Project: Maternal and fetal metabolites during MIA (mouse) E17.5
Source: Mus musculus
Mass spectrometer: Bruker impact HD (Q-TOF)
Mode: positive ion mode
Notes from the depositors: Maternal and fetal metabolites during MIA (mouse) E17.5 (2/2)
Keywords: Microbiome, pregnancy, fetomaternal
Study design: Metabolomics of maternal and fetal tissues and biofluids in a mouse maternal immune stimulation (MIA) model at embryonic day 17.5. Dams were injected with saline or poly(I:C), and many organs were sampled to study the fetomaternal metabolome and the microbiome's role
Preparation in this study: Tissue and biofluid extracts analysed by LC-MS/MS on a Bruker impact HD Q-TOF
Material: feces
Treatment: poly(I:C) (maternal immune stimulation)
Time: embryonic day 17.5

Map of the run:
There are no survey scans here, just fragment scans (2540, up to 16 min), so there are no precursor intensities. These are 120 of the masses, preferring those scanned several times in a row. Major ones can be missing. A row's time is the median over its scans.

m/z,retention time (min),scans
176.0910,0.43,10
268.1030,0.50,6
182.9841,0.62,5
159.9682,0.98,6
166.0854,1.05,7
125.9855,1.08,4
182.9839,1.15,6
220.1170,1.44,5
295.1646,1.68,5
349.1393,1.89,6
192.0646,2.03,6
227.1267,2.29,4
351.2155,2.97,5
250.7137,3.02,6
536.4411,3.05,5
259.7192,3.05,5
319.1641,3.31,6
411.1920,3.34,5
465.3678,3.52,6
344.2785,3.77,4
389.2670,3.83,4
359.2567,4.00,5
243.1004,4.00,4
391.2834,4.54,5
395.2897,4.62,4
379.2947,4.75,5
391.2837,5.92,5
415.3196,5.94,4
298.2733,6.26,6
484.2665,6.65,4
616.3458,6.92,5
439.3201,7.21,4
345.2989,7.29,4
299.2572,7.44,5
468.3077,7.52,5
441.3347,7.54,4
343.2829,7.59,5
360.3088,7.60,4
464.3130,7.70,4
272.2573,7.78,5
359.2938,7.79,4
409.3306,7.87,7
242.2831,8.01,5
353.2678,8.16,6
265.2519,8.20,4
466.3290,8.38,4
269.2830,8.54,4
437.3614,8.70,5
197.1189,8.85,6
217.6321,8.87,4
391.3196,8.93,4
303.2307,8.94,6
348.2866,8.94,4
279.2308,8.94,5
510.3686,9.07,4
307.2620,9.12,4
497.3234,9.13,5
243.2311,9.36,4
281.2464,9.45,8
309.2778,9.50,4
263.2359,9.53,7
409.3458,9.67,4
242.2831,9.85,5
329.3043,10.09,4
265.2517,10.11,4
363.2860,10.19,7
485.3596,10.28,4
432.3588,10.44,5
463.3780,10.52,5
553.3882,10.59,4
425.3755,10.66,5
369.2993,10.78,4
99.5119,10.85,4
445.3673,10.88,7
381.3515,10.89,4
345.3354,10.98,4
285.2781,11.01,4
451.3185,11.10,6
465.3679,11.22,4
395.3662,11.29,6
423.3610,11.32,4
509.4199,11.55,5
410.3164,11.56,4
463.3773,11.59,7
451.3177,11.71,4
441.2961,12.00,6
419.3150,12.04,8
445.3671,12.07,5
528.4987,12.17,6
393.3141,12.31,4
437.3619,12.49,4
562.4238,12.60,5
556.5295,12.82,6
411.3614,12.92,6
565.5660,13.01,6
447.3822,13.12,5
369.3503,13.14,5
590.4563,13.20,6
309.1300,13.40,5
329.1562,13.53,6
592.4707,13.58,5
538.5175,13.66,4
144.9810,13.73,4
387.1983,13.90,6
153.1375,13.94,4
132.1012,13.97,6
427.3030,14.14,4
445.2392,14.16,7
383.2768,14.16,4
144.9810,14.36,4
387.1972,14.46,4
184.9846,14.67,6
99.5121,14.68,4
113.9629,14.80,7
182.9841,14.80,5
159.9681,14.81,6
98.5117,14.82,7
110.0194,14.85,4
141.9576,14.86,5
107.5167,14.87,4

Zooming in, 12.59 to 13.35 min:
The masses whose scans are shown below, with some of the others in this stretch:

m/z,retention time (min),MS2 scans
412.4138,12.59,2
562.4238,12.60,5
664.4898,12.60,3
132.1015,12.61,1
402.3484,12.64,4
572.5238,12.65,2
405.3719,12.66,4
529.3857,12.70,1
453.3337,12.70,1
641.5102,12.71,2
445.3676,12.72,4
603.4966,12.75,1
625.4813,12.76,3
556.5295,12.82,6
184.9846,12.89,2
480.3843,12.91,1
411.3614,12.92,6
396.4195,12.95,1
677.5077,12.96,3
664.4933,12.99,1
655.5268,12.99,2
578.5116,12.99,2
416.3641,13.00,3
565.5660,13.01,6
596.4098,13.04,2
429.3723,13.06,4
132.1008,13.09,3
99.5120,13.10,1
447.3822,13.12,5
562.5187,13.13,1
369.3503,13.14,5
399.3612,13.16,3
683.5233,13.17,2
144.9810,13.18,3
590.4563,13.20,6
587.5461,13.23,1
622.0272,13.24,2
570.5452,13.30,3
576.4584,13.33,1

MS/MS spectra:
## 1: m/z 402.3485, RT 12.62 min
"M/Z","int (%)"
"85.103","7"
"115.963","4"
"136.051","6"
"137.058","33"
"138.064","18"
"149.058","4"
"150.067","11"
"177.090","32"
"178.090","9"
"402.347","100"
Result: Formula: undetermined. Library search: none.

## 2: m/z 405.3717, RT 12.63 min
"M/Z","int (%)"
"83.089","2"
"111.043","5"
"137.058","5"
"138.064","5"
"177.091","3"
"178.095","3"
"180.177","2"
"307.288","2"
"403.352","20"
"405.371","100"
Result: Ion formula probably C27H49O2+.

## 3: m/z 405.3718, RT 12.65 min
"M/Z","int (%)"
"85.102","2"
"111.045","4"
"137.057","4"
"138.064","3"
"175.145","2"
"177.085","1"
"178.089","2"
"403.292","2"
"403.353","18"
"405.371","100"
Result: Ion formula probably C27H49O2+. A better scan would help confirm this.

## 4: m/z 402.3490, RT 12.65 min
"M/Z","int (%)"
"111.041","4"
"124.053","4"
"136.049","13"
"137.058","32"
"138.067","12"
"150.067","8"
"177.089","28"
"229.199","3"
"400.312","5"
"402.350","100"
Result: Formula: undetermined. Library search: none.

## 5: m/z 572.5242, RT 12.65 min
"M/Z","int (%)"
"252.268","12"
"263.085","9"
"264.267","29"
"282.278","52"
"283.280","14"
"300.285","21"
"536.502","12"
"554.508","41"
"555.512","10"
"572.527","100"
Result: Precursor loses 2 H2O to 536.502. Formula candidates: C34H70NO5+ 0.67. Assuming C34H70NO5+: fragment formulas: 554.508 C34H68NO4+, 536.502 C34H66NO3+, 282.278 C18H36NO+, 264.267 C18H34N+, 252.268 C17H34N+. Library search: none.

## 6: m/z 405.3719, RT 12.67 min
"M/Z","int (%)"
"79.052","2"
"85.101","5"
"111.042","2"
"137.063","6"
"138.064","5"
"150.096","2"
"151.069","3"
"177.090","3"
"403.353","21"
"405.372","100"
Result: Ion formula probably C27H49O2+.

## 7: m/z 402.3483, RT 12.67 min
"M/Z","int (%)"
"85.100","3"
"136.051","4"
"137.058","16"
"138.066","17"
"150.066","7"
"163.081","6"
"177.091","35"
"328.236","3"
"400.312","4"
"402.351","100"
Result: By mass alone: 85.100 C6H13+. Formula candidates: C23H49NO2P+ 0.10. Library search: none.

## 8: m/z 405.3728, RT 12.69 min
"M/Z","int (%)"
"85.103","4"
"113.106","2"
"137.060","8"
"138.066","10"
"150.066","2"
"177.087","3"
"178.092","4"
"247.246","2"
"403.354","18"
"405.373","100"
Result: Ion formula probably C27H49O2+. A better scan would help confirm this.

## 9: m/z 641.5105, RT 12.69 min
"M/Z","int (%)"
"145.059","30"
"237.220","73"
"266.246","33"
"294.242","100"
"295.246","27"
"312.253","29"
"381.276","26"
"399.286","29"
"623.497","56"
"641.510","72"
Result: Ion C36H69N2O7+, likely [M+H]+ of C36H68N2O7; structure open.
Peak assignments: 641.510: precursor; 623.497: C36H67N2O6+ loss of H2O; 312.253: C18H34NO3+; 294.242: C18H32NO2+; 266.246: C17H32NO+; 237.220: C16H29O+; 145.059: C5H9N2O3+
Structure candidates for C36H68N2O7 [M+H]+, most likely first: Topostin D (D640), CCCCCCCCCCCCCC(CC(=O)NCC(=O)NC(CO)C(=O)O)OC(=O)CCCCCCCCCCCC(C)C, p=0.14; CC(C)CCCCCCCCCCCC(=O)OC(CCCCCCCCCCC(C)C)CC(=O)NCC(=O)NC(CO)C(=O)O, p=0.14; NAGlySer 15:0/16:0, CCCCCCCCCCCCCCC(=O)OC(CCCCCCCC)CCCCCCC(=O)NCC(=O)NC(CO)C(=O)O, p=0.04; something else, p=0.68

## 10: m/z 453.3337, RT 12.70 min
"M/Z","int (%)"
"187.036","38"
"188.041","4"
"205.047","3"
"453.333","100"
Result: Ion formula probably C28H46NaO3+.
Peak assignments: 453.333: precursor; 187.036: C9H8NaO3+
Structure candidates for C28H46O3 [M+Na]+, most likely first: Cc1c(O)cc2c(c1C=O)OC(C)(CCCC(C)CCCC(C)CCCC(C)C)CC2, p=0.11; Cc1cc(O)c(C=O)c2c1OC(C)(CCCC(C)CCCC(C)CCCC(C)C)CC2, p=0.10; CC(=O)c1c(O)ccc2c1OC(C)(CCCC(C)CCCC(C)CCCC(C)C)CC2, p=0.06; CC(=O)c1cc2c(cc1O)OC(C)(CCCC(C)CCCC(C)CCCC(C)C)CC2, p=0.04; something else, p=0.69

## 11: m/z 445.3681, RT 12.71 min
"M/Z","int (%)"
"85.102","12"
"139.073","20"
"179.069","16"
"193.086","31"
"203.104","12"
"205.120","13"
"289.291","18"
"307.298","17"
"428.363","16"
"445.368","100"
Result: Ion formula probably C29H49O3+. A better scan would help confirm this.

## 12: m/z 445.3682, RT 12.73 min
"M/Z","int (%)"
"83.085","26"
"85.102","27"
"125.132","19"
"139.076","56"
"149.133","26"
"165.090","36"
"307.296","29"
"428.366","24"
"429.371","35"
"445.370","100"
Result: Formula candidates: C29H49O3+ 0.75; C26H53O3S+ 0.15. Assuming C29H49O3+: assigned ions: 165.090 C10H13O2+, 139.076 C8H11O2+, 125.132 C9H17+, 83.085 C6H11+. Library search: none.

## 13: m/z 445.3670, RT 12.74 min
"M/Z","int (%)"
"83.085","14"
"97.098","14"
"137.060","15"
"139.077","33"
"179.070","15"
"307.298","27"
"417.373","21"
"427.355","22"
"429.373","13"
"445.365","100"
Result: Ion formula probably C29H49O3+.

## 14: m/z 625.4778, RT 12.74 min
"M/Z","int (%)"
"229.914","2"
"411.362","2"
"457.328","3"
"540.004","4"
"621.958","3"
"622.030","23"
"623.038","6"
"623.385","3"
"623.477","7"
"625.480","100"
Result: Ion formula probably C38H66NaO5+. Another ion of the same compound would help confirm this.

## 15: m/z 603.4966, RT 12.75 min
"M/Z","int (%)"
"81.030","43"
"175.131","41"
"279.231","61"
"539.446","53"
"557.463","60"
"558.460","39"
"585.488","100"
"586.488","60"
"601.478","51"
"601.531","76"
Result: Ion formula probably C38H67O5+.

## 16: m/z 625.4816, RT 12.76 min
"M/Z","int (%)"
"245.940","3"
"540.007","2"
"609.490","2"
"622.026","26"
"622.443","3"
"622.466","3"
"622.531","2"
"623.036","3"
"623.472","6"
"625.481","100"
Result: Ion formula probably C38H66NaO5+. Another ion of the same compound would help confirm this.

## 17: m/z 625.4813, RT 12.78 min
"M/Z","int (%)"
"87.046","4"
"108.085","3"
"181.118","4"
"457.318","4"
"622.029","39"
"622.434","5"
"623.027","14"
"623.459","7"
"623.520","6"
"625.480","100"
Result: Ion formula probably C38H66NaO5+. Another ion of the same compound would help confirm this.

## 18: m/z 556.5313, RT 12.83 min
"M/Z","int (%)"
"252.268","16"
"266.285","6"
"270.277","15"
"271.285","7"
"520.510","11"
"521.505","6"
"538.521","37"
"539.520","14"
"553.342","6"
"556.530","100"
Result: The ion is C34H70NO4+. A better scan would help confirm this.

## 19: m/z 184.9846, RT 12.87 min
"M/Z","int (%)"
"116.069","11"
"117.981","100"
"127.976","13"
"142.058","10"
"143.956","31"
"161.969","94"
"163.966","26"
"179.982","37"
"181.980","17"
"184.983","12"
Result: Likely inorganic or metal-containing ion.

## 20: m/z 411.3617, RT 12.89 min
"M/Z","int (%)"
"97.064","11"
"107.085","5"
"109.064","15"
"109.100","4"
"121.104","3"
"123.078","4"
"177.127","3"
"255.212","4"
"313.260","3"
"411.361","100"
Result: Ion formula probably C29H47O+.
Peak assignments: 411.361: precursor; 177.127: C12H17O+; 109.100: C8H13+; 109.064: C7H9O+; 107.085: C8H11+; 97.064: C6H9O+
Structure candidates for C29H46O [M+H]+, most likely first: Stigmasta-4,22-dien-3-one, CCC(C=CC(C)C1CCC2C3CCC4=CC(=O)CCC4(C)C3CCC12C)C(C)C, p=0.10; C=C(CCC(C)C1CCC2C3CCC4=CC(=O)CCC4(C)C3CCC12C)C(C)(C)C, p=0.07; C=C(C)C(C)(C)CCC(C)C1CCC2C3CCC4=CC(=O)CCC4(C)C3CCC12C, p=0.06; CCC(=CCC(C)C)C(C)C1CCC2C3CCC4=CC(=O)CCC4(C)C3CCC12C, p=0.05; C=C(CCC(C)C1CCC2C3CCC4=CC(=O)CCC4(C)C3CCC12C)C(C)CC, p=0.04; something else, p=0.68

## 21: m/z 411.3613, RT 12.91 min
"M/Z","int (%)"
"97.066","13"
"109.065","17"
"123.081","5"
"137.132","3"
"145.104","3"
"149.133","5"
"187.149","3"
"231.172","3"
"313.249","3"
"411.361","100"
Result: Ion formula probably C29H47O+.
Peak assignments: 411.361: precursor; 313.249: C22H33O+ loss of C7H14; 231.172: C16H23O+; 149.133: C11H17+; 137.132: C10H17+; 109.065: C7H9O+
Structure candidates for C29H46O [M+H]+, most likely first: C=C(CCC(C)C1CCC2C3CCC4=CC(=O)CCC4(C)C3CCC12C)C(C)(C)C, p=0.06; Stigmasta-4,22-dien-3-one, CCC(C=CC(C)C1CCC2C3CCC4=CC(=O)CCC4(C)C3CCC12C)C(C)C, p=0.05; CC=C(CCC(C)C1CCC2C3CCC4=CC(=O)CCC4(C)C3CCC12C)C(C)C, p=0.05; C=C(C)C(C)(C)CCC(C)C1CCC2C3CCC4=CC(=O)CCC4(C)C3CCC12C, p=0.04; CCC(=CCC(C)C)C(C)C1CCC2C3CCC4=CC(=O)CCC4(C)C3CCC12C, p=0.04; something else, p=0.76

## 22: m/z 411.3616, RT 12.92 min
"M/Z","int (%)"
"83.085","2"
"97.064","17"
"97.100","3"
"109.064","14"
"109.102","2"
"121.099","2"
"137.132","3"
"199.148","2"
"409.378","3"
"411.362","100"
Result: Ion formula probably C29H47O+.
Peak assignments: 411.362: precursor; 199.148: C15H19+; 137.132: C10H17+; 109.064: C7H9O+; 97.100: C7H13+; 97.064: C6H9O+; 83.085: C6H11+
Structure candidates for C29H46O [M+H]+, most likely first: CCC(=CCC(C)C)C(C)C1CCC2C3CCC4=CC(=O)CCC4(C)C3CCC12C, p=0.05; CC(C)=C(C)CCC(C)C1CCC2C3C(C)CC4=CC(=O)CCC4(C)C3CCC12C, p=0.05; C=C(CCC(C)C1CCC2C3CCC4=CC(=O)CCC4(C)C3CCC12C)C(C)(C)C, p=0.05; Stigmasta-4,22-dien-3-one, CCC(C=CC(C)C1CCC2C3CCC4=CC(=O)CCC4(C)C3CCC12C)C(C)C, p=0.05; C=C(C)C(C)(C)CCC(C)C1CCC2C3CCC4=CC(=O)CCC4(C)C3CCC12C, p=0.03; something else, p=0.77

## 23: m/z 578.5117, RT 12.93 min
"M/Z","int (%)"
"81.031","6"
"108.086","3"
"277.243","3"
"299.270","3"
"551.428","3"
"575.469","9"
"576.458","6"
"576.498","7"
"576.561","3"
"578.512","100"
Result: The ion is C34H69NNaO4+. Another ion of the same compound would help confirm this.

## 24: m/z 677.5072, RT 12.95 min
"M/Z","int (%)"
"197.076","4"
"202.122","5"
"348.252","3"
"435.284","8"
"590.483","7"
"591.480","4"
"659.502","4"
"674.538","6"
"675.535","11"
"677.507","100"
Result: The ion is C37H70N2NaO7+. Another ion of the same compound would help confirm this.

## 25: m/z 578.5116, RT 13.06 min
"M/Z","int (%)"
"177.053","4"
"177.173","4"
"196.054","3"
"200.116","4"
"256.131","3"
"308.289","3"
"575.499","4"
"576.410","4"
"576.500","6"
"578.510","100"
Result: Ion formula probably C34H69NNaO4+. Another ion of the same compound would help confirm this.

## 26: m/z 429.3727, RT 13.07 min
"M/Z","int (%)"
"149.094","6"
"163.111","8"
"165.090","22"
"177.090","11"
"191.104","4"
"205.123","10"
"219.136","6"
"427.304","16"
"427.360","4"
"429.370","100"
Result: The ion is C29H49O2+. Possibly formed in the source.
Peak assignments: 429.370: precursor; 219.136: C14H19O2+; 205.123: C13H17O2+; 191.104: C12H15O2+; 177.090: C11H13O2+; 165.090: C10H13O2+; 163.111: C11H15O+; 149.094: C10H13O+

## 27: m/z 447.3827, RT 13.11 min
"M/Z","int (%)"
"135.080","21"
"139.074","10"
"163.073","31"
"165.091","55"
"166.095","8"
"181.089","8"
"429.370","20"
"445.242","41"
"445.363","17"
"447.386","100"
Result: Precursor loses H2O to 429.370. By mass alone: 135.080 C9H11O+. Formula: undetermined. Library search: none.

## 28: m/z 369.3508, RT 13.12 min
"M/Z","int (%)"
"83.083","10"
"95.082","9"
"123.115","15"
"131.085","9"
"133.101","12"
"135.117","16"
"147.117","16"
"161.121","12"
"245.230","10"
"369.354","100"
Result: By mass alone: 147.117 C11H15+, 135.117 C10H15+, 133.101 C10H13+, 131.085 C10H11+. Formula: undetermined. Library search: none.

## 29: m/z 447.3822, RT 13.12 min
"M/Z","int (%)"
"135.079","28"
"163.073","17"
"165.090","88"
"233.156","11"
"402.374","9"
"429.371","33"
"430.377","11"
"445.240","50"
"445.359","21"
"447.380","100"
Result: Ion C29H51O3+, likely [M+H]+ of C29H50O3; structure open.
Peak assignments: 447.380: precursor; 429.371: C29H49O2+ loss of H2O; 165.090: C10H13O2+; 163.073: C10H11O2+; 135.079: C9H11O+
Structure candidates for C29H50O3 [M+H]+, most likely first: Tocopherylquinone, CC1=C(C)C(=O)C(CCC(C)(O)CCCC(C)CCCC(C)CCCC(C)C)=C(C)C1=O, p=0.49; CC1=C(C)C2(O)OC(C)(CCCC(C)CCCC(C)CCCC(C)C)CCC2=C(C)C1=O, p=0.08; Cc1c(O)c(C)c2c(c1CO)OC(C)(CCCC(C)CCCC(C)CCCC(C)C)CC2, p=0.07; CC1=C(C)C(=O)C2(CCC(C)CCCC(C)CCCC(C)CCCC(C)C)OC2(C)C1=O, p=0.04; CC1=C(C)C2=C(CCC(C)(CCCC(C)CCCC(C)CCCC(C)C)O2)C(C)(O)C1=O, p=0.03; something else, p=0.29

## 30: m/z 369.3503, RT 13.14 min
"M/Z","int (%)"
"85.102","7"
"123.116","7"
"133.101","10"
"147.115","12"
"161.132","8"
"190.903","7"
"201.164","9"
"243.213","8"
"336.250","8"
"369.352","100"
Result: Ion formula probably C27H45+.

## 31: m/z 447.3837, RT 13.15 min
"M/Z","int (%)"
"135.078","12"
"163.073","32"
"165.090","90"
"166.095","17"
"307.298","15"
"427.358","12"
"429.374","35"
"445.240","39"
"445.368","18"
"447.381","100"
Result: The ion is C29H51O3+. A better scan would help confirm this.

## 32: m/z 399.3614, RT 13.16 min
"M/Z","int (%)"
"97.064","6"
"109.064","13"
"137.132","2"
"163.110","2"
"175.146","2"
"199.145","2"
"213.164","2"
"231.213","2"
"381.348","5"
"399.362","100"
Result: The ion is C28H47O+.
Peak assignments: 399.362: precursor; 381.348: C28H45+ loss of H2O; 163.110: C11H15O+; 137.132: C10H17+; 109.064: C7H9O+; 97.064: C6H9O+

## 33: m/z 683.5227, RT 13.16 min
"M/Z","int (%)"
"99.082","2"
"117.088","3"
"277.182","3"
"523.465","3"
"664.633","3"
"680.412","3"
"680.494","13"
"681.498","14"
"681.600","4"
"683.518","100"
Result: Formula: undetermined. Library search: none.

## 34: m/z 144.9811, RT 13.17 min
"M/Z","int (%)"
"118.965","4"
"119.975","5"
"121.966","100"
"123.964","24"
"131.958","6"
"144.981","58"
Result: Likely inorganic or metal-containing ion.

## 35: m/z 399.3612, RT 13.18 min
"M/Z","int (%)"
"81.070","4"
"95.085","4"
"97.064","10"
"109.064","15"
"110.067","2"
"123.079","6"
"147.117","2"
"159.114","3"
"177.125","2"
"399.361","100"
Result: The ion is C28H47O+. Class: Steroids and steroid derivatives.
Peak assignments: 399.361: precursor; 147.117: C11H15+; 123.079: C8H11O+; 109.064: C7H9O+; 97.064: C6H9O+; 95.085: C7H11+; 81.070: C6H9+
Structure candidates for C28H46O [M+H]+, most likely first: CCC(C)CCCC(C)C1CCC2C3CCC4=CC(=O)CCC4(C)C3CCC12C, p=0.20; campest-4-en-3-one, CC(C)C(C)CCC(C)C1CCC2C3CCC4=CC(=O)CCC4(C)C3CCC12C, p=0.13; CC(C)CCCC(C)C1CCC2C3C(C)CC4=CC(=O)CCC4(C)C3CCC12C, p=0.05; CCC(CCCC(C)C)C1CCC2C3CCC4=CC(=O)CCC4(C)C3CCC12C, p=0.05; something else, p=0.57

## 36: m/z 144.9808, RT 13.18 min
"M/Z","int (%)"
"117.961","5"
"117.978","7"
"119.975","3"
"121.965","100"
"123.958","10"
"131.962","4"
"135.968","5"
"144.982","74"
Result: Likely inorganic or metal-containing ion.

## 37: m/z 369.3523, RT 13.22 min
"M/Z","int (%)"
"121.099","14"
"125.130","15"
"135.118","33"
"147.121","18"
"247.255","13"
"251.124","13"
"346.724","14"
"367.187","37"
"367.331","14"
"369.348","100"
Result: Ion formula probably C27H45+. A better scan would help confirm this. Much of the strong signal is not assigned to this ion.

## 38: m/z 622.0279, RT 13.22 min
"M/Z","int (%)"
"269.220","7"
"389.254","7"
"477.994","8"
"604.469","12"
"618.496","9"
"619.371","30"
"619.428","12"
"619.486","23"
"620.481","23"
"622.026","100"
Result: Formula: undetermined. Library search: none.

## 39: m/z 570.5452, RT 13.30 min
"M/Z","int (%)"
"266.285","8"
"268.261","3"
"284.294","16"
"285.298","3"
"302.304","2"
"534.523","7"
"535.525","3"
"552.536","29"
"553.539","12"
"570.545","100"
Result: The ion is C35H72NO4+. Class: Sphingolipids.
Peak assignments: 570.545: precursor; 534.523: C35H68NO2+ loss of 2 H2O; 302.304: C18H40NO2+; 284.294: C18H38NO+; 268.261: C17H34NO+; 266.285: C18H36N+

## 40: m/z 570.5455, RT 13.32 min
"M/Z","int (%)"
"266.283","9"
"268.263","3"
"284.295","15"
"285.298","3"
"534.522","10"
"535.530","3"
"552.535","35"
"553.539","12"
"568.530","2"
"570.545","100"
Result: A weak lead: Cer 35:0;O3, C35H71NO4, [M+H]+.
Peak assignments: 570.545: precursor; 552.535: C35H70NO3+ loss of H2O; 534.522: C35H68NO2+ loss of 2 H2O; 284.295: C18H38NO+; 268.263: C17H34NO+; 266.283: C18H36N+

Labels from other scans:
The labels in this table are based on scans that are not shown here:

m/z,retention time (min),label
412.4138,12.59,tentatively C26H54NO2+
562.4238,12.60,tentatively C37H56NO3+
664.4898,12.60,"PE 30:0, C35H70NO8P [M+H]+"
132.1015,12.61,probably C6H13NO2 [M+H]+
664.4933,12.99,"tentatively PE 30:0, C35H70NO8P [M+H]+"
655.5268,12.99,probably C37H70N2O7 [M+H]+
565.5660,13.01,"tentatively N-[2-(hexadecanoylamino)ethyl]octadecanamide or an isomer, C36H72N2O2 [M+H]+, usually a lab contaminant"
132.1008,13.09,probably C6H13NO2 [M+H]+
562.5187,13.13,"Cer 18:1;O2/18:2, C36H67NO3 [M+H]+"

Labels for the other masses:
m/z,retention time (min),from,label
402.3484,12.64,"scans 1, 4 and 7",unknown
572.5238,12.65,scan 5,unknown
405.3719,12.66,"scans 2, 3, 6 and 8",tentatively C27H49O2+
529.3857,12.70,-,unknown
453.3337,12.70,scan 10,tentatively C28H46NaO3+
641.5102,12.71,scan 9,probably C36H68N2O7 [M+H]+
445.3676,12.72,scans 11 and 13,tentatively C29H49O3+
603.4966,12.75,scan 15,tentatively C38H67O5+
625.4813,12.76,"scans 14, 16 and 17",tentatively C38H66NaO5+
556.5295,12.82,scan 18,probably C34H70NO4+
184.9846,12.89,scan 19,probably an inorganic or metal-containing ion
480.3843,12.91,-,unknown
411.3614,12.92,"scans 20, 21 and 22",tentatively C29H47O+
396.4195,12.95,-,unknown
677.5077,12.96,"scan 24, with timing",probably [M+Na]+ of the molecule that gives 655.5268 (C37H70N2O7)
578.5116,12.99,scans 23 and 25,probably C34H69NNaO4+
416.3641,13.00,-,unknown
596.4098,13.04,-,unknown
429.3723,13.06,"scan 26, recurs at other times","C29H49O2+ (perhaps background, or a peak's tail)"
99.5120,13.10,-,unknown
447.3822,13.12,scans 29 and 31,probably C29H50O3 [M+H]+
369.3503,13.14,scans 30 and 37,tentatively C27H45+
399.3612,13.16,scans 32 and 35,C28H47O+
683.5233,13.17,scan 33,unknown
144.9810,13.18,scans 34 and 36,probably an inorganic or metal-containing ion
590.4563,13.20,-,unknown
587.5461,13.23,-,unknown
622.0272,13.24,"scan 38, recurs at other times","unknown (perhaps background, or a peak's tail)"
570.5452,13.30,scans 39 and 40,"tentatively Cer 35:0;O3, C35H71NO4 [M+H]+"
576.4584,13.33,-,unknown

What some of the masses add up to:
- At 12.99 min, 2 masses probably come from one molecule, C37H70N2O7: 655.5268 [M+H]+ and 677.5077 [M+Na]+.